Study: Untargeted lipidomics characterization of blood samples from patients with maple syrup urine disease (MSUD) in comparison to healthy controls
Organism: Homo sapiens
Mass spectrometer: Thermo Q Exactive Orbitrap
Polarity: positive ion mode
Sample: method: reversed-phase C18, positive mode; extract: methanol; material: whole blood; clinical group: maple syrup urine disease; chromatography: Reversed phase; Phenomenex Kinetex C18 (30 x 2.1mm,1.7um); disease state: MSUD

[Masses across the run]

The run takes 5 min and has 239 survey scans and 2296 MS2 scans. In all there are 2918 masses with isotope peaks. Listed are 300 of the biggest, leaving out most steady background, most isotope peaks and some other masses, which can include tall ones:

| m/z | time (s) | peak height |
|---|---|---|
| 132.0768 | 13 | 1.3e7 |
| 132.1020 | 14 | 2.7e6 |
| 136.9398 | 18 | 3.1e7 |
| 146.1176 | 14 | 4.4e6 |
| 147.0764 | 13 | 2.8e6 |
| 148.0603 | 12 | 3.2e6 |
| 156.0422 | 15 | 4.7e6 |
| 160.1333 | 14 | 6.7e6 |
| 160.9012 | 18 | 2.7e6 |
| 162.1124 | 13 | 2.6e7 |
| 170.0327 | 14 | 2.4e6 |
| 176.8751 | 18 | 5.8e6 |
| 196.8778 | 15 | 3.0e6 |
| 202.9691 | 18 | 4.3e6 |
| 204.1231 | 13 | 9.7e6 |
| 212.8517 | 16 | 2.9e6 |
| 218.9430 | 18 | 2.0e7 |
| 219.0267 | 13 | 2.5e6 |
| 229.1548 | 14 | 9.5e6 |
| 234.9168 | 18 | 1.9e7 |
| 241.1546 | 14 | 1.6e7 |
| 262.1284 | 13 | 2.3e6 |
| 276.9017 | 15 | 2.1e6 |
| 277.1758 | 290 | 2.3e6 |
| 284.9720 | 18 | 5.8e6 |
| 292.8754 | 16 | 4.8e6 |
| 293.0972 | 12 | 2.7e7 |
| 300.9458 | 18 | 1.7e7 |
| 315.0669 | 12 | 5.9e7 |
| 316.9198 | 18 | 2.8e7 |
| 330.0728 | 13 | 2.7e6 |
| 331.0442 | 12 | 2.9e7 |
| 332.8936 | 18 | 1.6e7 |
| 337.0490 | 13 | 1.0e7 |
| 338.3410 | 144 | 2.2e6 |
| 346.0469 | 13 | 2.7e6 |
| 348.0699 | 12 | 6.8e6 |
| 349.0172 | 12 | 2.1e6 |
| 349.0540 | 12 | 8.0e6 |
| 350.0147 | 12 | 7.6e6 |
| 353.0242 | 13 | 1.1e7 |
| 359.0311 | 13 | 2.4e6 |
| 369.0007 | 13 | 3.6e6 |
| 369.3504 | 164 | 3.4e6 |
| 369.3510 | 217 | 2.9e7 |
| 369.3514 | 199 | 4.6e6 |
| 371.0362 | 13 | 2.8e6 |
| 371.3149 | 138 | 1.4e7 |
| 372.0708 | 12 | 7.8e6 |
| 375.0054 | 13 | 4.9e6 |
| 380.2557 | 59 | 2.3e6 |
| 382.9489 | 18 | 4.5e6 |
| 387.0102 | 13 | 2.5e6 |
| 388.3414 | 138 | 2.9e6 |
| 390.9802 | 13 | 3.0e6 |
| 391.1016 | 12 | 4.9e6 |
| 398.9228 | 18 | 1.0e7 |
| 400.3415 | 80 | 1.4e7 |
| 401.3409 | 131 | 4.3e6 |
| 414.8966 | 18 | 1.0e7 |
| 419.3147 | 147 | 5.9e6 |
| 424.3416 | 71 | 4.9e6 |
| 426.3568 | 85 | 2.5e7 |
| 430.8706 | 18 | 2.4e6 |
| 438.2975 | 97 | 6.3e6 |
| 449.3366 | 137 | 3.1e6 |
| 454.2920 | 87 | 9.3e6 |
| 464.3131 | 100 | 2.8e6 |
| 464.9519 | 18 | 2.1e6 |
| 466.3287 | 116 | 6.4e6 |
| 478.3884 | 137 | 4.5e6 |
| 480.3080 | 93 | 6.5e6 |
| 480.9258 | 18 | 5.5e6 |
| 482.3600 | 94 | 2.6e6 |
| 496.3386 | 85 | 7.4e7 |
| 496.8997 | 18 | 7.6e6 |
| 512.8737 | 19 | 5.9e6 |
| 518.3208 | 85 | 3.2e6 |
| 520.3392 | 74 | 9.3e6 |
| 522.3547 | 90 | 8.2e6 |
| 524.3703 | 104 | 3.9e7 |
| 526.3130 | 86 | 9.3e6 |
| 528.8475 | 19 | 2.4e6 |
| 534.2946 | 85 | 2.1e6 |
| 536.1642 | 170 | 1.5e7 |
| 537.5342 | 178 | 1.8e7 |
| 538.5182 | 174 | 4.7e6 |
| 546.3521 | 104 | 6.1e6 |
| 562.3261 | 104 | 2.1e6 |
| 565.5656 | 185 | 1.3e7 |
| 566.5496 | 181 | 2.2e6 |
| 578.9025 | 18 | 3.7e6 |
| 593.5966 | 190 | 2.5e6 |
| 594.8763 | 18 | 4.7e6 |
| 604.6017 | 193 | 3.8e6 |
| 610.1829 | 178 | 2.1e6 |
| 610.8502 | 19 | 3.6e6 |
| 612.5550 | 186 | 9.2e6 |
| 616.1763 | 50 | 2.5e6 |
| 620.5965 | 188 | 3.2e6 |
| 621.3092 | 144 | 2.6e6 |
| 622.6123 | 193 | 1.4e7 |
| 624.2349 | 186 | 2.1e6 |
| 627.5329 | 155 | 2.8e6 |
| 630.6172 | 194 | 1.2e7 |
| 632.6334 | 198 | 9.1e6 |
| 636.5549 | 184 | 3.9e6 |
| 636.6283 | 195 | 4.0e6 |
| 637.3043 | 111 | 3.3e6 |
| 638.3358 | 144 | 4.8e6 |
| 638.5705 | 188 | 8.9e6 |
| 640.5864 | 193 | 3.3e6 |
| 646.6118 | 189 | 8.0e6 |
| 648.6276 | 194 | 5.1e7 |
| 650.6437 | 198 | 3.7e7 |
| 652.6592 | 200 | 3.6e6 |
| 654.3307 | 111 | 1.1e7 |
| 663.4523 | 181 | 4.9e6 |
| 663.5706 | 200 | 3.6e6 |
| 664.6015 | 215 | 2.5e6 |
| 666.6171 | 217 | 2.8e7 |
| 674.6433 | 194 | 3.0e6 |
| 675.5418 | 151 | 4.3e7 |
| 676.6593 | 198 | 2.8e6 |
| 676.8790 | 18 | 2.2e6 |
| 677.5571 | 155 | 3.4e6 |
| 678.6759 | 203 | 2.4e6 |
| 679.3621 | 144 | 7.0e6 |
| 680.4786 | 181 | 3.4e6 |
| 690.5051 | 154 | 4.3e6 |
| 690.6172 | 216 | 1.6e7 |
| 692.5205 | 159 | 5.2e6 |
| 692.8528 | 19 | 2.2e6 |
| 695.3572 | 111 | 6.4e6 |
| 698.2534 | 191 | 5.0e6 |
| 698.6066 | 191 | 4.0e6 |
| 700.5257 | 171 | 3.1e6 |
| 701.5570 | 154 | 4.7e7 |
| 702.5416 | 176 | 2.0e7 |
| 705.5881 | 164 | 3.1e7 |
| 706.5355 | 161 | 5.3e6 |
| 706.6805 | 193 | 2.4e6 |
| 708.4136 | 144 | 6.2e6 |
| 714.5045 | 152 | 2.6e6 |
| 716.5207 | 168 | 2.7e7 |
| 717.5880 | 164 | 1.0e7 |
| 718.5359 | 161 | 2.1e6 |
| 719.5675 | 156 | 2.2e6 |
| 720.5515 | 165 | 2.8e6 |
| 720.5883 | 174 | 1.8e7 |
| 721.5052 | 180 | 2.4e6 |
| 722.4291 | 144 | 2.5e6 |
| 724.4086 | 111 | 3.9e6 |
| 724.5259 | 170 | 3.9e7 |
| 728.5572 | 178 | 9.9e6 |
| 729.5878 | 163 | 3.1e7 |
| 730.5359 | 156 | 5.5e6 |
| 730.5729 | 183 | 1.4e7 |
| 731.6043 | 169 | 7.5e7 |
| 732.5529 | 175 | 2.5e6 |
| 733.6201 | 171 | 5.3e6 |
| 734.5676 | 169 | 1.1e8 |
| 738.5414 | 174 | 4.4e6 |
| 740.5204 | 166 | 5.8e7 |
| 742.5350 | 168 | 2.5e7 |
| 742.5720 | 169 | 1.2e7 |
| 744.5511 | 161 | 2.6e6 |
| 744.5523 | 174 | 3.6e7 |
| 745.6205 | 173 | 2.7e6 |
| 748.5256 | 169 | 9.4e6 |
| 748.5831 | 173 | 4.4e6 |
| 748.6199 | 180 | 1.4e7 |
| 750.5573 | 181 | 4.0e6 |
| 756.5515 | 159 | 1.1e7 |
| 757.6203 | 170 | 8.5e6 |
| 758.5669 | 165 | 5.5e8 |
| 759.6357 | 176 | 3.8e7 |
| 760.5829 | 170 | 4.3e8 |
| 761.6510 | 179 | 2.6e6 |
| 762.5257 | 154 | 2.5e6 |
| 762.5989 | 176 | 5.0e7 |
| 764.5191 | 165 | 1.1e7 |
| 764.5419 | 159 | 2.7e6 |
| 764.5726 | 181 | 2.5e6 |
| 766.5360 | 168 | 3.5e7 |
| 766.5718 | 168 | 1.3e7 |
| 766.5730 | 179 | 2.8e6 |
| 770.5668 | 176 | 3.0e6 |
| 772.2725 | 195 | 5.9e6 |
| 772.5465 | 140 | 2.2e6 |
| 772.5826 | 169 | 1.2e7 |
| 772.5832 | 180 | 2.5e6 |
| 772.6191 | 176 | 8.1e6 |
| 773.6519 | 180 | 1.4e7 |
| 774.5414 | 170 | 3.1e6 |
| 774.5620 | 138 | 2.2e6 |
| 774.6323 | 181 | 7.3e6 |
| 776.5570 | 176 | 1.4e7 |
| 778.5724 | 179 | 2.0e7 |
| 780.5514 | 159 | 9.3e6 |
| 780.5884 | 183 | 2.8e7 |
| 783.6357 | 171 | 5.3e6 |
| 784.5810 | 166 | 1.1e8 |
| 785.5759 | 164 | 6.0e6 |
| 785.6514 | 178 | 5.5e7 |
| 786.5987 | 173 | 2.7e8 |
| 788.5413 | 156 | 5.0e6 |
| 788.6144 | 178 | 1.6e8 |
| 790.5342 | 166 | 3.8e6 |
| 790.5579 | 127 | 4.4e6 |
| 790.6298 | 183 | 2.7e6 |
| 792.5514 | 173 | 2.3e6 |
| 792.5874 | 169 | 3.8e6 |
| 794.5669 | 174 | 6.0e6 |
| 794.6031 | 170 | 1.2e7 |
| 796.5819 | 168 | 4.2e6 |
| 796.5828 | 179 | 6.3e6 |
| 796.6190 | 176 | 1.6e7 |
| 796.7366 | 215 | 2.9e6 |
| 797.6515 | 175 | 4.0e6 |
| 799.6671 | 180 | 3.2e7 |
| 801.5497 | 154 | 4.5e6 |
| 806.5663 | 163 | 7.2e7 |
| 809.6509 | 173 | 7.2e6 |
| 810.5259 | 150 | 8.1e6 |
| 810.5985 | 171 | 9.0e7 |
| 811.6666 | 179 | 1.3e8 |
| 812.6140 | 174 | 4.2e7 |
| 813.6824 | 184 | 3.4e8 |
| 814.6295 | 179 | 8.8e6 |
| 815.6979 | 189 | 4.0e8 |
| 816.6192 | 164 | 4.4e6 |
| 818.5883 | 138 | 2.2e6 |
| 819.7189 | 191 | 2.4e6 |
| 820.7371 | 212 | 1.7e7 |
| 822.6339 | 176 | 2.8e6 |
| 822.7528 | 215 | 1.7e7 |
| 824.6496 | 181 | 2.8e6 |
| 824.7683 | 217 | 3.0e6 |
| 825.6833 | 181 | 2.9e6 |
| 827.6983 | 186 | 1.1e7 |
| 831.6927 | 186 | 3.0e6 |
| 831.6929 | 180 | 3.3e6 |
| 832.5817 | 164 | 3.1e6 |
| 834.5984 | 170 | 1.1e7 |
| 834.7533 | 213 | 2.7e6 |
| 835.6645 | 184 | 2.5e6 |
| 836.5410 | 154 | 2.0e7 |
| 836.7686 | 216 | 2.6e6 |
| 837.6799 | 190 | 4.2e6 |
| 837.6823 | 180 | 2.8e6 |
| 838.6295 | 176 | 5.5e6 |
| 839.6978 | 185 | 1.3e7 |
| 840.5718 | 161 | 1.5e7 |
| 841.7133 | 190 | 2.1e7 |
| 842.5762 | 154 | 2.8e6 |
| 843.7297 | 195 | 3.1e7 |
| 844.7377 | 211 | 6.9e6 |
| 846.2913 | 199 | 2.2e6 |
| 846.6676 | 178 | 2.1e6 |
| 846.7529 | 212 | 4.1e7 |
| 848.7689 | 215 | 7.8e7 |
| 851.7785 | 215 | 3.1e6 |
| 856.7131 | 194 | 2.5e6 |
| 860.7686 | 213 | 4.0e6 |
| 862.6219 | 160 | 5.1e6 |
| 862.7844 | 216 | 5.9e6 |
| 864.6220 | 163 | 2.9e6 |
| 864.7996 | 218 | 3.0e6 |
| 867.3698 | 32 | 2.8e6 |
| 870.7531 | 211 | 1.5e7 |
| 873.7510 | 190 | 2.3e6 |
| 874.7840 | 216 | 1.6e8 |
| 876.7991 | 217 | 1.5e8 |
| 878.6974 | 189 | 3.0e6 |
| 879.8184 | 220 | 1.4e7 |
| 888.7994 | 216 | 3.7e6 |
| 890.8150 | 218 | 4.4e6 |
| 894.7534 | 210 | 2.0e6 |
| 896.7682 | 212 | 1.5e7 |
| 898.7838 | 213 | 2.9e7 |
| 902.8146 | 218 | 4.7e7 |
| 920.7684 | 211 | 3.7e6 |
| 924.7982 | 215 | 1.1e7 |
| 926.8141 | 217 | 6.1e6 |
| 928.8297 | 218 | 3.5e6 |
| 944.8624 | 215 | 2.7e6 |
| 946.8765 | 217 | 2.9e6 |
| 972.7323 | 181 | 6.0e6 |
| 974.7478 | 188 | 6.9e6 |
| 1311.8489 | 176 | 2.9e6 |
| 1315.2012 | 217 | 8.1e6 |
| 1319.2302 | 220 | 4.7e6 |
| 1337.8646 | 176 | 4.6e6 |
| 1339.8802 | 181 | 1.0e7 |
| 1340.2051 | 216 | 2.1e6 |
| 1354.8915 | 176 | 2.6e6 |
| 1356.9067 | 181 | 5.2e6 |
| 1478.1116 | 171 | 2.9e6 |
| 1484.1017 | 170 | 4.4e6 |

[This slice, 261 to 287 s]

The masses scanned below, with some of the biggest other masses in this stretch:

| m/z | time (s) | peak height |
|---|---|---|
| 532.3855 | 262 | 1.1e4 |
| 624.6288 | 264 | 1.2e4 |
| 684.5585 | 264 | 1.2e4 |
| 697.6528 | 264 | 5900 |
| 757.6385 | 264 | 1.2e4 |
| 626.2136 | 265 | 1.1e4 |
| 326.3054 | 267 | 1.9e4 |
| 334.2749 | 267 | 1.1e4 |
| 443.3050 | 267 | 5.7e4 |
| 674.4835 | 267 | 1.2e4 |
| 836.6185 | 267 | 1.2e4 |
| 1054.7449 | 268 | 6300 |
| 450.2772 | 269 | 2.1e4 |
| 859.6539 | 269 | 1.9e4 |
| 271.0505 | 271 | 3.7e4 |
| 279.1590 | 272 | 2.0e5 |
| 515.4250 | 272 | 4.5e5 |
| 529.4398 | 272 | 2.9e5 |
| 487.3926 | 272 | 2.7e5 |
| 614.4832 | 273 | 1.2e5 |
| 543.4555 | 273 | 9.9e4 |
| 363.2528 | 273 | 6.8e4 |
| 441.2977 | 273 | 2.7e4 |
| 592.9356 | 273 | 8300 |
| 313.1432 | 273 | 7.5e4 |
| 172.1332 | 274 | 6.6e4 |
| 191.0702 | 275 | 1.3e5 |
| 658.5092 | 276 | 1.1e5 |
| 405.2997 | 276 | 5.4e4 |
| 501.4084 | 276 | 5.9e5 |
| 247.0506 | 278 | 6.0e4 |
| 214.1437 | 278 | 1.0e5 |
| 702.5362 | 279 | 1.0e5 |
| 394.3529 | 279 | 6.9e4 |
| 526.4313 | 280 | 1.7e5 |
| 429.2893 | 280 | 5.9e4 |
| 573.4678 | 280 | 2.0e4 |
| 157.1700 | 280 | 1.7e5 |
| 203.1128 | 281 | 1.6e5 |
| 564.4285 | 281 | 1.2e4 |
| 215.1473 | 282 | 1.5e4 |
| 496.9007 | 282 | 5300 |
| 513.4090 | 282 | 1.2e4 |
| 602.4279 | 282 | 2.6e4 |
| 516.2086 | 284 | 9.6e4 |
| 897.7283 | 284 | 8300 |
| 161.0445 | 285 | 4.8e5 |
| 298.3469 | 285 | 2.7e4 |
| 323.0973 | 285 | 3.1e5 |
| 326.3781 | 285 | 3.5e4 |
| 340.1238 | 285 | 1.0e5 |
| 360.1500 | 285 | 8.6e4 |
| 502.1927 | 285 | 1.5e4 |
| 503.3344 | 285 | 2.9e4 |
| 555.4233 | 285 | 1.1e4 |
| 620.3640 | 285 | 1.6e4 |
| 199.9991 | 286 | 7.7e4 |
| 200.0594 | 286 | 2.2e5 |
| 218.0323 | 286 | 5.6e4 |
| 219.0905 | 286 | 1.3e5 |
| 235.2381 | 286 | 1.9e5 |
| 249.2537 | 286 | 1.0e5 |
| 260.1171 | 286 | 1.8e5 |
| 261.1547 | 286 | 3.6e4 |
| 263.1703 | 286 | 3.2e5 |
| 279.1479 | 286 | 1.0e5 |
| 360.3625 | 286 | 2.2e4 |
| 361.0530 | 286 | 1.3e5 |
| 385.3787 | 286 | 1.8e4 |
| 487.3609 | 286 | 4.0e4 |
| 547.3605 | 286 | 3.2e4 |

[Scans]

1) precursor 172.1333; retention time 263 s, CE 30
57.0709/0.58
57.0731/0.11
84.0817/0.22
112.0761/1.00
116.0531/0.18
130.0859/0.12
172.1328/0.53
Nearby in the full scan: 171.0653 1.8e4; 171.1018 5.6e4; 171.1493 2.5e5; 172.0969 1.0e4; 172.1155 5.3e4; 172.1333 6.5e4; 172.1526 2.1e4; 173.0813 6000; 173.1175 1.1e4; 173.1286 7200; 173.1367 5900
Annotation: C9H18NO2+; most likely C9H17NO2 as [M+H]+. No structure assigned. Confidence 0.72. The spectrum may be mixed.
Assigned peaks:
m/z 57.0709 C4H9+ loss of C5H9NO2
m/z 84.0817 C5H10N+ loss of C4H8O2
m/z 112.0761 C6H10NO+ loss of C3H8O
m/z 130.0859 C6H12NO2+ loss of C3H6
m/z 172.1328 C9H18NO2+ precursor

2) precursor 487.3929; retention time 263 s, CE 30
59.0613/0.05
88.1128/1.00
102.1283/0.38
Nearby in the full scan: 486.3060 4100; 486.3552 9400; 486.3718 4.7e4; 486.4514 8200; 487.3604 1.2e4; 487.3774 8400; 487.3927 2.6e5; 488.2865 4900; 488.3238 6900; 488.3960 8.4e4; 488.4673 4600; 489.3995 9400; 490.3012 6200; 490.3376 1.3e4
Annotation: Not annotated.

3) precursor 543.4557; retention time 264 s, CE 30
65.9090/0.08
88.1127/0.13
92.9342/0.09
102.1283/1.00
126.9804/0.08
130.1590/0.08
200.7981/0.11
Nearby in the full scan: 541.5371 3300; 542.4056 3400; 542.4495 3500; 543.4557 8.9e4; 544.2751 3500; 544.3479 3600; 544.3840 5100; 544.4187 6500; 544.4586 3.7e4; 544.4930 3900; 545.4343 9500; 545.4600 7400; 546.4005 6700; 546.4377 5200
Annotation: Ion formula probably C27H63N2O8+. Another ion of the same compound would help confirm this. Confidence 0.72.
Assigned peaks:
m/z 88.1127 C5H14N+
m/z 102.1283 C6H16N+
m/z 130.1590 C8H20N+

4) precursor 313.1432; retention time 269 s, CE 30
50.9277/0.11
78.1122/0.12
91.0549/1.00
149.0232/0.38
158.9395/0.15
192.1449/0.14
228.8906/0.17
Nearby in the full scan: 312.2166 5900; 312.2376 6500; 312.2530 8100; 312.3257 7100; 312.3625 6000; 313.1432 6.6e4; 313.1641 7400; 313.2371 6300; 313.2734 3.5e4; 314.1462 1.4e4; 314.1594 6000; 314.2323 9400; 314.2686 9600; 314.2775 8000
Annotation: [M+H]+ of C19H20O4; a weak lead is Benzyl butyl phthalate, CCCCOC(=O)c1ccccc1C(=O)OCc1ccccc1 or something close to it. Confidence 0.64.
Assigned peaks:
m/z 91.0549 C7H7+
m/z 149.0232 C8H5O3+ loss of C11H16O

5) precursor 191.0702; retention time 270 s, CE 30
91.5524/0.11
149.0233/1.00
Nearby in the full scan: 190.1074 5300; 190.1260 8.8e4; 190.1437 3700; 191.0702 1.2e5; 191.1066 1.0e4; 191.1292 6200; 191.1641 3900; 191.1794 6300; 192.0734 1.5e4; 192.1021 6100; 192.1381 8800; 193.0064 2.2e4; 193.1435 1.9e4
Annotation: Ion formula C11H11O3+; adduct and structure open. A better scan would help confirm this. Confidence 0.94.
Assigned peaks:
m/z 149.0233 C8H5O3+ loss of C3H6
Ranked candidates for C11H12O4 [M+H-H2O]+:
19% 2-propoxycarbonylbenzoic acid, CCCOC(=O)c1ccccc1C(=O)O
81% something else

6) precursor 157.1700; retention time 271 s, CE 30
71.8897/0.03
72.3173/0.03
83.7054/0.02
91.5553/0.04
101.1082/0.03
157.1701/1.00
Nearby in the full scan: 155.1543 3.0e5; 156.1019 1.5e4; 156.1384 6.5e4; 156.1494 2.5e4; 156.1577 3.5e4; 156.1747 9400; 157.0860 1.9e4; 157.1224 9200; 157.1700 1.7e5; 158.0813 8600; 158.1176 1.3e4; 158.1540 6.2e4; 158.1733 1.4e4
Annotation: Ion formula probably C9H21N2+. A better scan would help confirm this.

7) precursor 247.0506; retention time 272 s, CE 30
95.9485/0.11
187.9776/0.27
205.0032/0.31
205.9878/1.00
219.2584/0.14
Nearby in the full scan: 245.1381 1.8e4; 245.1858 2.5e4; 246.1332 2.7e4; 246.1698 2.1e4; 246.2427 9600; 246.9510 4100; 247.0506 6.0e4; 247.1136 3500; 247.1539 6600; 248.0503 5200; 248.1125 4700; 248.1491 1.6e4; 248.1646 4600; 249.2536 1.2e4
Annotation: Likely inorganic or metal-containing ion. Confidence 0.80.

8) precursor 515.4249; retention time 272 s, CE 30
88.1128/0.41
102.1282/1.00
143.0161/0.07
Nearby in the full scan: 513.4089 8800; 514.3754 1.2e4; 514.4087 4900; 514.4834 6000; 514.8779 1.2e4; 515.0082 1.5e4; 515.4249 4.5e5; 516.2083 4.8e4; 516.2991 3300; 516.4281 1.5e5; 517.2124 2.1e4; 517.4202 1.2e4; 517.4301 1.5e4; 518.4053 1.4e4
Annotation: Formula candidates: C29H59N2O3S+ 0.09.

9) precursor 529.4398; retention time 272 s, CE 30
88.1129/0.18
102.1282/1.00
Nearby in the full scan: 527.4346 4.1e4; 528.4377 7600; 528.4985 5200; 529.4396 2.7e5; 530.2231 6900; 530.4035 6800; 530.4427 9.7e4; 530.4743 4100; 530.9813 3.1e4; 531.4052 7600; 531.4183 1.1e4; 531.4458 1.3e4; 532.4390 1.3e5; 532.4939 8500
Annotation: Formula candidates: C30H61N2O3S+ 0.12.

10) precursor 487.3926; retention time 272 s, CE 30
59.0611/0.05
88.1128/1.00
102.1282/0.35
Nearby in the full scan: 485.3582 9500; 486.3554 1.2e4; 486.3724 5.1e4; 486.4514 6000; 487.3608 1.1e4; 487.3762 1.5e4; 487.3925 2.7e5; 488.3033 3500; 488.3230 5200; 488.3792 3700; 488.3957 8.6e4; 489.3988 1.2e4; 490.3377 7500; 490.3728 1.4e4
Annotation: Formula candidates: C27H55N2O3S+ 0.38.

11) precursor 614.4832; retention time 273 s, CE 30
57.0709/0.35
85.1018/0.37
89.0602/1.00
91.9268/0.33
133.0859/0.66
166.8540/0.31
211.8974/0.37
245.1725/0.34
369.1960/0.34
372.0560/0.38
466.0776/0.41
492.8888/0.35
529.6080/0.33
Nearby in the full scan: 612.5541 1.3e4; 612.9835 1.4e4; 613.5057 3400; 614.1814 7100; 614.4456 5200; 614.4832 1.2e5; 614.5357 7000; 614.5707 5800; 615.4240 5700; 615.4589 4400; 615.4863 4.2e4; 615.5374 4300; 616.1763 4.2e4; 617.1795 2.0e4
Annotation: C31H68NO10+; most likely C31H64O10 as [M+NH4]+. No structure assigned. Some main peaks are unassigned, so the spectrum may be mixed.

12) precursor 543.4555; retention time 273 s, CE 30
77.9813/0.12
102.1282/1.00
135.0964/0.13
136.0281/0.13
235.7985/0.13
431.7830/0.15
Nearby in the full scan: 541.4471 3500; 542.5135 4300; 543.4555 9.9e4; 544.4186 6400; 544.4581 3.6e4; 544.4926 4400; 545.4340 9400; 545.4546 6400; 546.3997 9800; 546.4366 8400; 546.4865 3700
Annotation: Ion formula probably C27H63N2O8+. Another ion of the same compound would help confirm this. Confidence 0.67.
Assigned peaks:
m/z 102.1282 C6H16N+

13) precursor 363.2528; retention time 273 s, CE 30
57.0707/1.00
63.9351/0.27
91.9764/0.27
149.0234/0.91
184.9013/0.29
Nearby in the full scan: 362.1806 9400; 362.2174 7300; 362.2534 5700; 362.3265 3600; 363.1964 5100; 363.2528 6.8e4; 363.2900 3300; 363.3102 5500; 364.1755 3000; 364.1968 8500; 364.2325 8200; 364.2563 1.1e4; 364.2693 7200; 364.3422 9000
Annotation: [M+H]+ of C22H34O4; probably Diheptyl phthalate, CCCCCCCOC(=O)c1ccccc1C(=O)OCCCCCCC or a near isomer. Confidence 0.80. Class: Benzene and substituted derivatives.
Assigned peaks:
m/z 57.0707 C4H9+
m/z 149.0234 C8H5O3+

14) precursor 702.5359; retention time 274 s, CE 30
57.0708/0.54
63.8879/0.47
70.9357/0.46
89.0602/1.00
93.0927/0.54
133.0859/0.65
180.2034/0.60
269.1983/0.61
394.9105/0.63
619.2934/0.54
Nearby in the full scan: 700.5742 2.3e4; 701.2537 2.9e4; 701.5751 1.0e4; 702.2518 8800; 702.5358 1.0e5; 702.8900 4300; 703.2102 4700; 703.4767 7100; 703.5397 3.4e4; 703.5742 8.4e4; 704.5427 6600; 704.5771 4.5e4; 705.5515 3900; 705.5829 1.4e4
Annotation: Ion formula probably C35H76NO12+. Some main peaks are unassigned, so the spectrum may be mixed.

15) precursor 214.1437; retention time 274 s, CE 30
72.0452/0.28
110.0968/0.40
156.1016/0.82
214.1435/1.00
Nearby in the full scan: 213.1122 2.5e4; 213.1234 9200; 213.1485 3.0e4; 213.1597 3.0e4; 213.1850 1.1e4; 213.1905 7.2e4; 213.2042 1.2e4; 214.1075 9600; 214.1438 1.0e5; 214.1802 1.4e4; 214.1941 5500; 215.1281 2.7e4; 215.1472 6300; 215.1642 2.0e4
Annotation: Ion formula probably C11H20NO3+. Confidence 0.69.
Assigned peaks:
m/z 72.0452 C3H6NO+ loss of C8H14O2
m/z 110.0968 C7H12N+ loss of C4H8O3
m/z 156.1016 C8H14NO2+ loss of C3H6O
m/z 214.1435 C11H20NO3+ precursor
Ranked candidates for C11H19NO3 [M+H]+:
7% CN1C(C=O)CCC2OC(C)(C)OCC21
4% 2-[2-(2-oxopropyl)piperidin-1-yl]propanoic acid, CC(=O)CC1CCCCN1C(C)C(=O)O
3% CC1(C)OC2CN3CCCC(O)C3C2O1
86% something else

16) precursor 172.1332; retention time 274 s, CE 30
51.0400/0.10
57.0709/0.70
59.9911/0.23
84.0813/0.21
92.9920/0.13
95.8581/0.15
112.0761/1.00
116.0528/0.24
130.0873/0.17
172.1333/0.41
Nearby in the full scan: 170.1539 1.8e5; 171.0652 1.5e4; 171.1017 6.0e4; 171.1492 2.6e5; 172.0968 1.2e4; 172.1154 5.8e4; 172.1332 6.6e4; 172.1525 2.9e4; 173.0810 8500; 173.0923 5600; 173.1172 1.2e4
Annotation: C9H18NO2+; most likely C9H17NO2 as [M+H]+. No structure assigned. Confidence 0.71. The spectrum may be mixed.
Assigned peaks:
m/z 57.0709 C4H9+ loss of C5H9NO2
m/z 84.0813 C5H10N+ loss of C4H8O2
m/z 112.0761 C6H10NO+ loss of C3H8O
m/z 130.0873 C6H12NO2+ loss of C3H6
m/z 172.1333 C9H18NO2+ precursor

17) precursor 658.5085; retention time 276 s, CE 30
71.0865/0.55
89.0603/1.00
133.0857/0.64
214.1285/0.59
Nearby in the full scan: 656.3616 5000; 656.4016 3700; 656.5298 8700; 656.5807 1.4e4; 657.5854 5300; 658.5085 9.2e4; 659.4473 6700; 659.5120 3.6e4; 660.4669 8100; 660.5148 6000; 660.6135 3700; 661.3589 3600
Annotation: [M+NH4]+ of C33H68O11; a weak lead is C13-Alcohol-10-ethoxylate, CCCCCCCCCCCCCOCCOCCOCCOCCOCCOCCOCCOCCOCCOCCO or something close to it. Confidence 0.51.
Assigned peaks:
m/z 71.0865 C5H11+
m/z 89.0603 C4H9O2+
m/z 133.0857 C6H13O3+
Ranked candidates for C33H68O11 [M+NH4]+:
38% C13-Alcohol-10-ethoxylate, CCCCCCCCCCCCCOCCOCCOCCOCCOCCOCCOCCOCCOCCOCCO
5% CCCCCCCCOCCOCCOCCOCCOCCOCCOCCOCCOCCOCCOCC(C)CC
4% CCCCCCCCOCCOCCOCCOCCOCCOCCOCCOCCOCCOCCOCCCCC
53% something else

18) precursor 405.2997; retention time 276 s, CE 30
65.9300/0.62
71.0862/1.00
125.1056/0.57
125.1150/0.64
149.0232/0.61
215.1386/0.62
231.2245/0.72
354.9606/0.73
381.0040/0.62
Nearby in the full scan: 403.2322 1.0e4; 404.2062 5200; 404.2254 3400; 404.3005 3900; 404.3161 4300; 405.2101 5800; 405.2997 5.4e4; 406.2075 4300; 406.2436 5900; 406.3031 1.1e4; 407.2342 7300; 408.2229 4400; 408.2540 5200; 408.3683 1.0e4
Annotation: Ion formula probably C25H41O4+. A better scan would help confirm this. Some main peaks are unassigned, so the spectrum may be mixed.

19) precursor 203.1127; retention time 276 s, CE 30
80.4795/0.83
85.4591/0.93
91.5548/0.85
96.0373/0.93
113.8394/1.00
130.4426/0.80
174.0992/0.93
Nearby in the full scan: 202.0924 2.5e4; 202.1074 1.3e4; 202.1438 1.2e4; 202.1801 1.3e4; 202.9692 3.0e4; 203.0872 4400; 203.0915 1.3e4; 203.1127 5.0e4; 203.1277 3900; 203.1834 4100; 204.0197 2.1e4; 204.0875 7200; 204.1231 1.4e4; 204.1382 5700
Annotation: Likely magnesium adduct ion: MgC8H19O4+. A better scan would help confirm this. Confidence 0.78. The spectrum may be mixed.

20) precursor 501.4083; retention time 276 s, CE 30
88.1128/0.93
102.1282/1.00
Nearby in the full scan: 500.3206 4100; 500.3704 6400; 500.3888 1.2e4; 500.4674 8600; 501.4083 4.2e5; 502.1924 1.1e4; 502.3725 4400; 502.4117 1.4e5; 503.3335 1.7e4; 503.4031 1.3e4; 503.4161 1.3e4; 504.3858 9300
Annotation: Formula candidates: C28H57N2O3S+ 0.26.

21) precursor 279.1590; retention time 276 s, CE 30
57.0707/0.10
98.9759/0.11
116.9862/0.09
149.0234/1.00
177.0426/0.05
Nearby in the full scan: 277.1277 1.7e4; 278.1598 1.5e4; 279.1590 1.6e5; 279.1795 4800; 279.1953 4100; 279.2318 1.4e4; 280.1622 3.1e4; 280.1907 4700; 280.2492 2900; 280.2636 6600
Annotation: C16H23O4+; most likely C16H22O4 as [M+H]+. No structure assigned. Confidence 0.98.
Assigned peaks:
m/z 57.0707 C4H9+
m/z 149.0234 C8H5O3+ loss of C8H18O

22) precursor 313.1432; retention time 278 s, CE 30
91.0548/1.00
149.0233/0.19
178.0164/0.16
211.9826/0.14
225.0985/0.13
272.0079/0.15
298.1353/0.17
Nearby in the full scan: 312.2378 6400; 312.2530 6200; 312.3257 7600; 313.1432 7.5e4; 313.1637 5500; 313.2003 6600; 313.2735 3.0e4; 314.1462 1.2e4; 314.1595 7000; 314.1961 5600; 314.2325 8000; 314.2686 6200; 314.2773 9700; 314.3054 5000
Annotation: [M+H]+ of C19H20O4; a weak lead is Benzyl butyl phthalate, CCCCOC(=O)c1ccccc1C(=O)OCc1ccccc1 or something close to it. Confidence 0.64.
Assigned peaks:
m/z 91.0548 C7H7+
m/z 149.0233 C8H5O3+ loss of C11H16O

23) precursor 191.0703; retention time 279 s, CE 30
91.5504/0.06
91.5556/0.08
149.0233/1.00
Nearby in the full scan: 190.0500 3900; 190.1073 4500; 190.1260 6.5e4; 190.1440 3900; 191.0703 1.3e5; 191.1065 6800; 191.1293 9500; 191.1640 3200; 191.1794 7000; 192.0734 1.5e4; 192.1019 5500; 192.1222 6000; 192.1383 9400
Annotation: Ion formula C11H11O3+; adduct and structure open. A better scan would help confirm this. Confidence 0.94.
Assigned peaks:
m/z 149.0233 C8H5O3+ loss of C3H6
Ranked candidates for C11H12O4 [M+H-H2O]+:
19% 2-propoxycarbonylbenzoic acid, CCCOC(=O)c1ccccc1C(=O)O
81% something else

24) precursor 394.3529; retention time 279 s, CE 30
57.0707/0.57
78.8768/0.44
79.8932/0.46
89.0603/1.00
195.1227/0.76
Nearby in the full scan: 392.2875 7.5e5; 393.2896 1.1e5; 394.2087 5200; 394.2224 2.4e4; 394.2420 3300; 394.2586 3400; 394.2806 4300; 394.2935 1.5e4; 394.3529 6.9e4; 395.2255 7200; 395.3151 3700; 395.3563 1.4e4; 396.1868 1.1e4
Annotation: C21H48NO5+; most likely C21H44O5 as [M+NH4]+. No structure assigned. A better scan would help confirm this. Confidence 0.91.
Assigned peaks:
m/z 57.0707 C4H9+
m/z 195.1227 C8H19O5+ loss of C13H29N
Ranked candidates for C21H44O5 [M+NH4]+:
12% 2-[2-[2-(2-tridecoxyethoxy)ethoxy]ethoxy]ethanol, CCCCCCCCCCCCCOCCOCCOCCOCCO
6% 2-[2-[2-(2-tridecan-7-yloxyethoxy)ethoxy]ethoxy]ethanol, CCCCCCC(CCCCCC)OCCOCCOCCOCCO
4% CCCCCCCCCCCC(C)OCCOCCOCCOCCO (in silico)
78% something else

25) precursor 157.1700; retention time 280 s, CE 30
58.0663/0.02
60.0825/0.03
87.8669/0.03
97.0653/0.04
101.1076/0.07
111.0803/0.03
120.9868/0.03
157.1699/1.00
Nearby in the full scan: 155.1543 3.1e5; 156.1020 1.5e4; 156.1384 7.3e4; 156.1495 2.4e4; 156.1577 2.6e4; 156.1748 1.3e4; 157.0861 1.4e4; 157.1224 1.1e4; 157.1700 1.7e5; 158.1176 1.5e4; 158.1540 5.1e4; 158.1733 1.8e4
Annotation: Ion formula probably C9H21N2+. A better scan would help confirm this.

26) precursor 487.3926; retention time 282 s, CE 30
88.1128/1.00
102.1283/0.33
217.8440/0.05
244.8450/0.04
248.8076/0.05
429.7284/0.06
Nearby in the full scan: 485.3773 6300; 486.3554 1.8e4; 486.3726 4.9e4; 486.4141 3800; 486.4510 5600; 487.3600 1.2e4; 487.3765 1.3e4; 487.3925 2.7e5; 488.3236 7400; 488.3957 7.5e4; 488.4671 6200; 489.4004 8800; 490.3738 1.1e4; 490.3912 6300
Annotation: Formula candidates: C27H55N2O3S+ 0.18.

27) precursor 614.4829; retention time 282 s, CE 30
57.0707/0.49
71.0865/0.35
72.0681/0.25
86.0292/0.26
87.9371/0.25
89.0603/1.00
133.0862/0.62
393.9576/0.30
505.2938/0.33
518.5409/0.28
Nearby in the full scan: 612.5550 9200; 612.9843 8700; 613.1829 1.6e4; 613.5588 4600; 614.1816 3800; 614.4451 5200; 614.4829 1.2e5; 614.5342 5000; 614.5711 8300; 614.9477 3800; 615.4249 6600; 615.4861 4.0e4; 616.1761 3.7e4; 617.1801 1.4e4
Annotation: C31H68NO10+; most likely C31H64O10 as [M+NH4]+. No structure assigned. Confidence 0.80.
Assigned peaks:
m/z 57.0707 C4H9+
m/z 71.0865 C5H11+
m/z 89.0603 C4H9O2+
m/z 133.0862 C6H13O3+
Ranked candidates for C31H64O10 [M+NH4]+:
48% CCCCCCCCCCCCCOCCOCCOCCOCCOCCOCCOCCOCCOCCO
52% something else

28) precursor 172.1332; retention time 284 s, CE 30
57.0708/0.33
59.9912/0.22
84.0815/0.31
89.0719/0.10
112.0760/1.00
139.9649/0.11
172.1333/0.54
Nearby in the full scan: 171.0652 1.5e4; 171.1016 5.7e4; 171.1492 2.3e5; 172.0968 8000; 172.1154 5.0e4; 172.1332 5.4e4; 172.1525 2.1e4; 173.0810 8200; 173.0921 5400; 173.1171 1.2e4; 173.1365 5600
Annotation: C9H18NO2+; most likely C9H17NO2 as [M+H]+. No structure assigned. Confidence 0.71. The spectrum may be mixed.
Assigned peaks:
m/z 57.0708 C4H9+ loss of C5H9NO2
m/z 84.0815 C5H10N+ loss of C4H8O2
m/z 112.0760 C6H10NO+ loss of C3H8O
m/z 172.1333 C9H18NO2+ precursor

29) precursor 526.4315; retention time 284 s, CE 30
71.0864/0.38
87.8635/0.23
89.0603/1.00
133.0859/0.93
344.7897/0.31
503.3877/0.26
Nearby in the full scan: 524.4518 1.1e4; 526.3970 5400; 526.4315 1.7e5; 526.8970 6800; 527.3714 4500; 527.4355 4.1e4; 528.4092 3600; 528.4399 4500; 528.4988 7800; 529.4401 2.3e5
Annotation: [M+NH4]+ of C27H56O8; a weak lead is CCCCCCCCCCCCCOCCOCCOCCOCCOCCOCCOCCO or something close to it. A better scan would help confirm this. Confidence 0.63.
Assigned peaks:
m/z 71.0864 C5H11+

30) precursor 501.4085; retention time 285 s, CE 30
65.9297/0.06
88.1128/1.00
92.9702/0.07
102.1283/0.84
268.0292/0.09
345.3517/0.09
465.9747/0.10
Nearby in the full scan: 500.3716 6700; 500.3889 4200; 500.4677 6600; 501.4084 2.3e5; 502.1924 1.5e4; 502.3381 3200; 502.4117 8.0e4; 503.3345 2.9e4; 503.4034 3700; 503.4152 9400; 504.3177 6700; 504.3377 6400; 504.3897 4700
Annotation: Unassigned.

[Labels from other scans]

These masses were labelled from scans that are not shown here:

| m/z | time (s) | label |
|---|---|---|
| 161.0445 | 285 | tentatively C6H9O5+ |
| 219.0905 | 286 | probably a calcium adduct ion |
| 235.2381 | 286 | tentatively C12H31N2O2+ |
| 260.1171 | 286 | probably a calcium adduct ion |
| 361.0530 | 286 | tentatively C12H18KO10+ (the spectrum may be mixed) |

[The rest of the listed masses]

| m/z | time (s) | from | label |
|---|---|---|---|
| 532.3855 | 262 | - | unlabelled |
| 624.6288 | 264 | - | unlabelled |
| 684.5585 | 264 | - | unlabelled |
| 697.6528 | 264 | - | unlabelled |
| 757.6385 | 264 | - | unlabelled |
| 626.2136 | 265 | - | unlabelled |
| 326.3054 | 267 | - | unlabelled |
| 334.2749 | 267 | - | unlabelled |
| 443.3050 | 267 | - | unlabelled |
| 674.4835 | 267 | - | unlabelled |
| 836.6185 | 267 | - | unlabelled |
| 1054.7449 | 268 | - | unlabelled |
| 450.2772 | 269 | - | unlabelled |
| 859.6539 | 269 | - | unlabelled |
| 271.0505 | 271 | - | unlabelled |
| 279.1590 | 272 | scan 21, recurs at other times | probably C16H22O4 [M+H]+ (perhaps background, or a peak's tail) |
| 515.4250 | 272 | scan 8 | unlabelled |
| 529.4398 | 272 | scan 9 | unlabelled |
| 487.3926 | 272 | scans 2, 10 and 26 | unlabelled |
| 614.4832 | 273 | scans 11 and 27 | probably C31H64O10 [M+NH4]+ (the spectrum may be mixed) |
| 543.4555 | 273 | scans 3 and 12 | tentatively C27H63N2O8+ |
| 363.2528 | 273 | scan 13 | likely Diheptyl phthalate or an isomer, C22H34O4 [M+H]+, usually a lab contaminant |
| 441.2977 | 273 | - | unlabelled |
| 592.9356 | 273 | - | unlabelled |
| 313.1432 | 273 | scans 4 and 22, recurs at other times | tentatively Benzyl butyl phthalate or an isomer, C19H20O4 [M+H]+, usually a lab contaminant (perhaps background, or a peak's tail) |
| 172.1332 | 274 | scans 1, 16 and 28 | probably C9H17NO2 [M+H]+ (the spectrum may be mixed) |
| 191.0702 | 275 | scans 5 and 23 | probably C11H11O3+ |
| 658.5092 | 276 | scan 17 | tentatively C13-Alcohol-10-ethoxylate or an isomer, C33H68O11 [M+NH4]+, usually a lab contaminant |
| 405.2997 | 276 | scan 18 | tentatively C25H41O4+ (the spectrum may be mixed) |
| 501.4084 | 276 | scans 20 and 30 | unlabelled |
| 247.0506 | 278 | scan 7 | probably an inorganic or metal-containing ion |
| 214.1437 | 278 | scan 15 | tentatively C11H20NO3+ |
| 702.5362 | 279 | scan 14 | tentatively C35H76NO12+ (the spectrum may be mixed) |
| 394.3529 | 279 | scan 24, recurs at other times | probably C21H44O5 [M+NH4]+ (perhaps background, or a peak's tail) |
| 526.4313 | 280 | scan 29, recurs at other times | tentatively CCCCCCCCCCCCCOCCOCCOCCOCCOCCOCCOCCO or an isomer, C27H56O8 [M+NH4]+, usually a lab contaminant (perhaps background, or a peak's tail) |
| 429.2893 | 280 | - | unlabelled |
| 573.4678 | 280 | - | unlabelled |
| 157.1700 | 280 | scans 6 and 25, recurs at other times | tentatively C9H21N2+ (perhaps background, or a peak's tail) |
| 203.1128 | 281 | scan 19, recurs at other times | probably a magnesium adduct ion (perhaps background, or a peak's tail) |
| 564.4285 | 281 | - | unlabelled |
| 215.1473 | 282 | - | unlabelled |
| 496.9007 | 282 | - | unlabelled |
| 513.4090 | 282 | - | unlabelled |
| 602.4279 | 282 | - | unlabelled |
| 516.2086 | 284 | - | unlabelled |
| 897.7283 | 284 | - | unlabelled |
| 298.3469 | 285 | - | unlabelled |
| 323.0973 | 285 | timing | probably [M+H]+ of the molecule that gives 361.0530 (tentatively C12H18O10) |
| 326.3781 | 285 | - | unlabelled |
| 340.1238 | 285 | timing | probably [M+NH4]+ of the molecule that gives 361.0530 (tentatively C12H18O10) |
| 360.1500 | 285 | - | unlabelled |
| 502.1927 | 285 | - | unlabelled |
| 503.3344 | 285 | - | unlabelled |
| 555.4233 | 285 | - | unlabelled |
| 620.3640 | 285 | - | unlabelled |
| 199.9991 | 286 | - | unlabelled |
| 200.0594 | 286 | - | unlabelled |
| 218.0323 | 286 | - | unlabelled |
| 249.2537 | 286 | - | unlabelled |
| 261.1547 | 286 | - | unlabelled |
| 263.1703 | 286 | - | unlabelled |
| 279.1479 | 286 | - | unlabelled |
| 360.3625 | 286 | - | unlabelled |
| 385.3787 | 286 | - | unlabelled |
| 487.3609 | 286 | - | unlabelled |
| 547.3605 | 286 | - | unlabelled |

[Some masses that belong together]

- At 286 s, 3 masses probably come from one molecule, C12H18O10: 361.0530 [M+K]+, 323.0973 [M+H]+ and 340.1238 [M+NH4]+.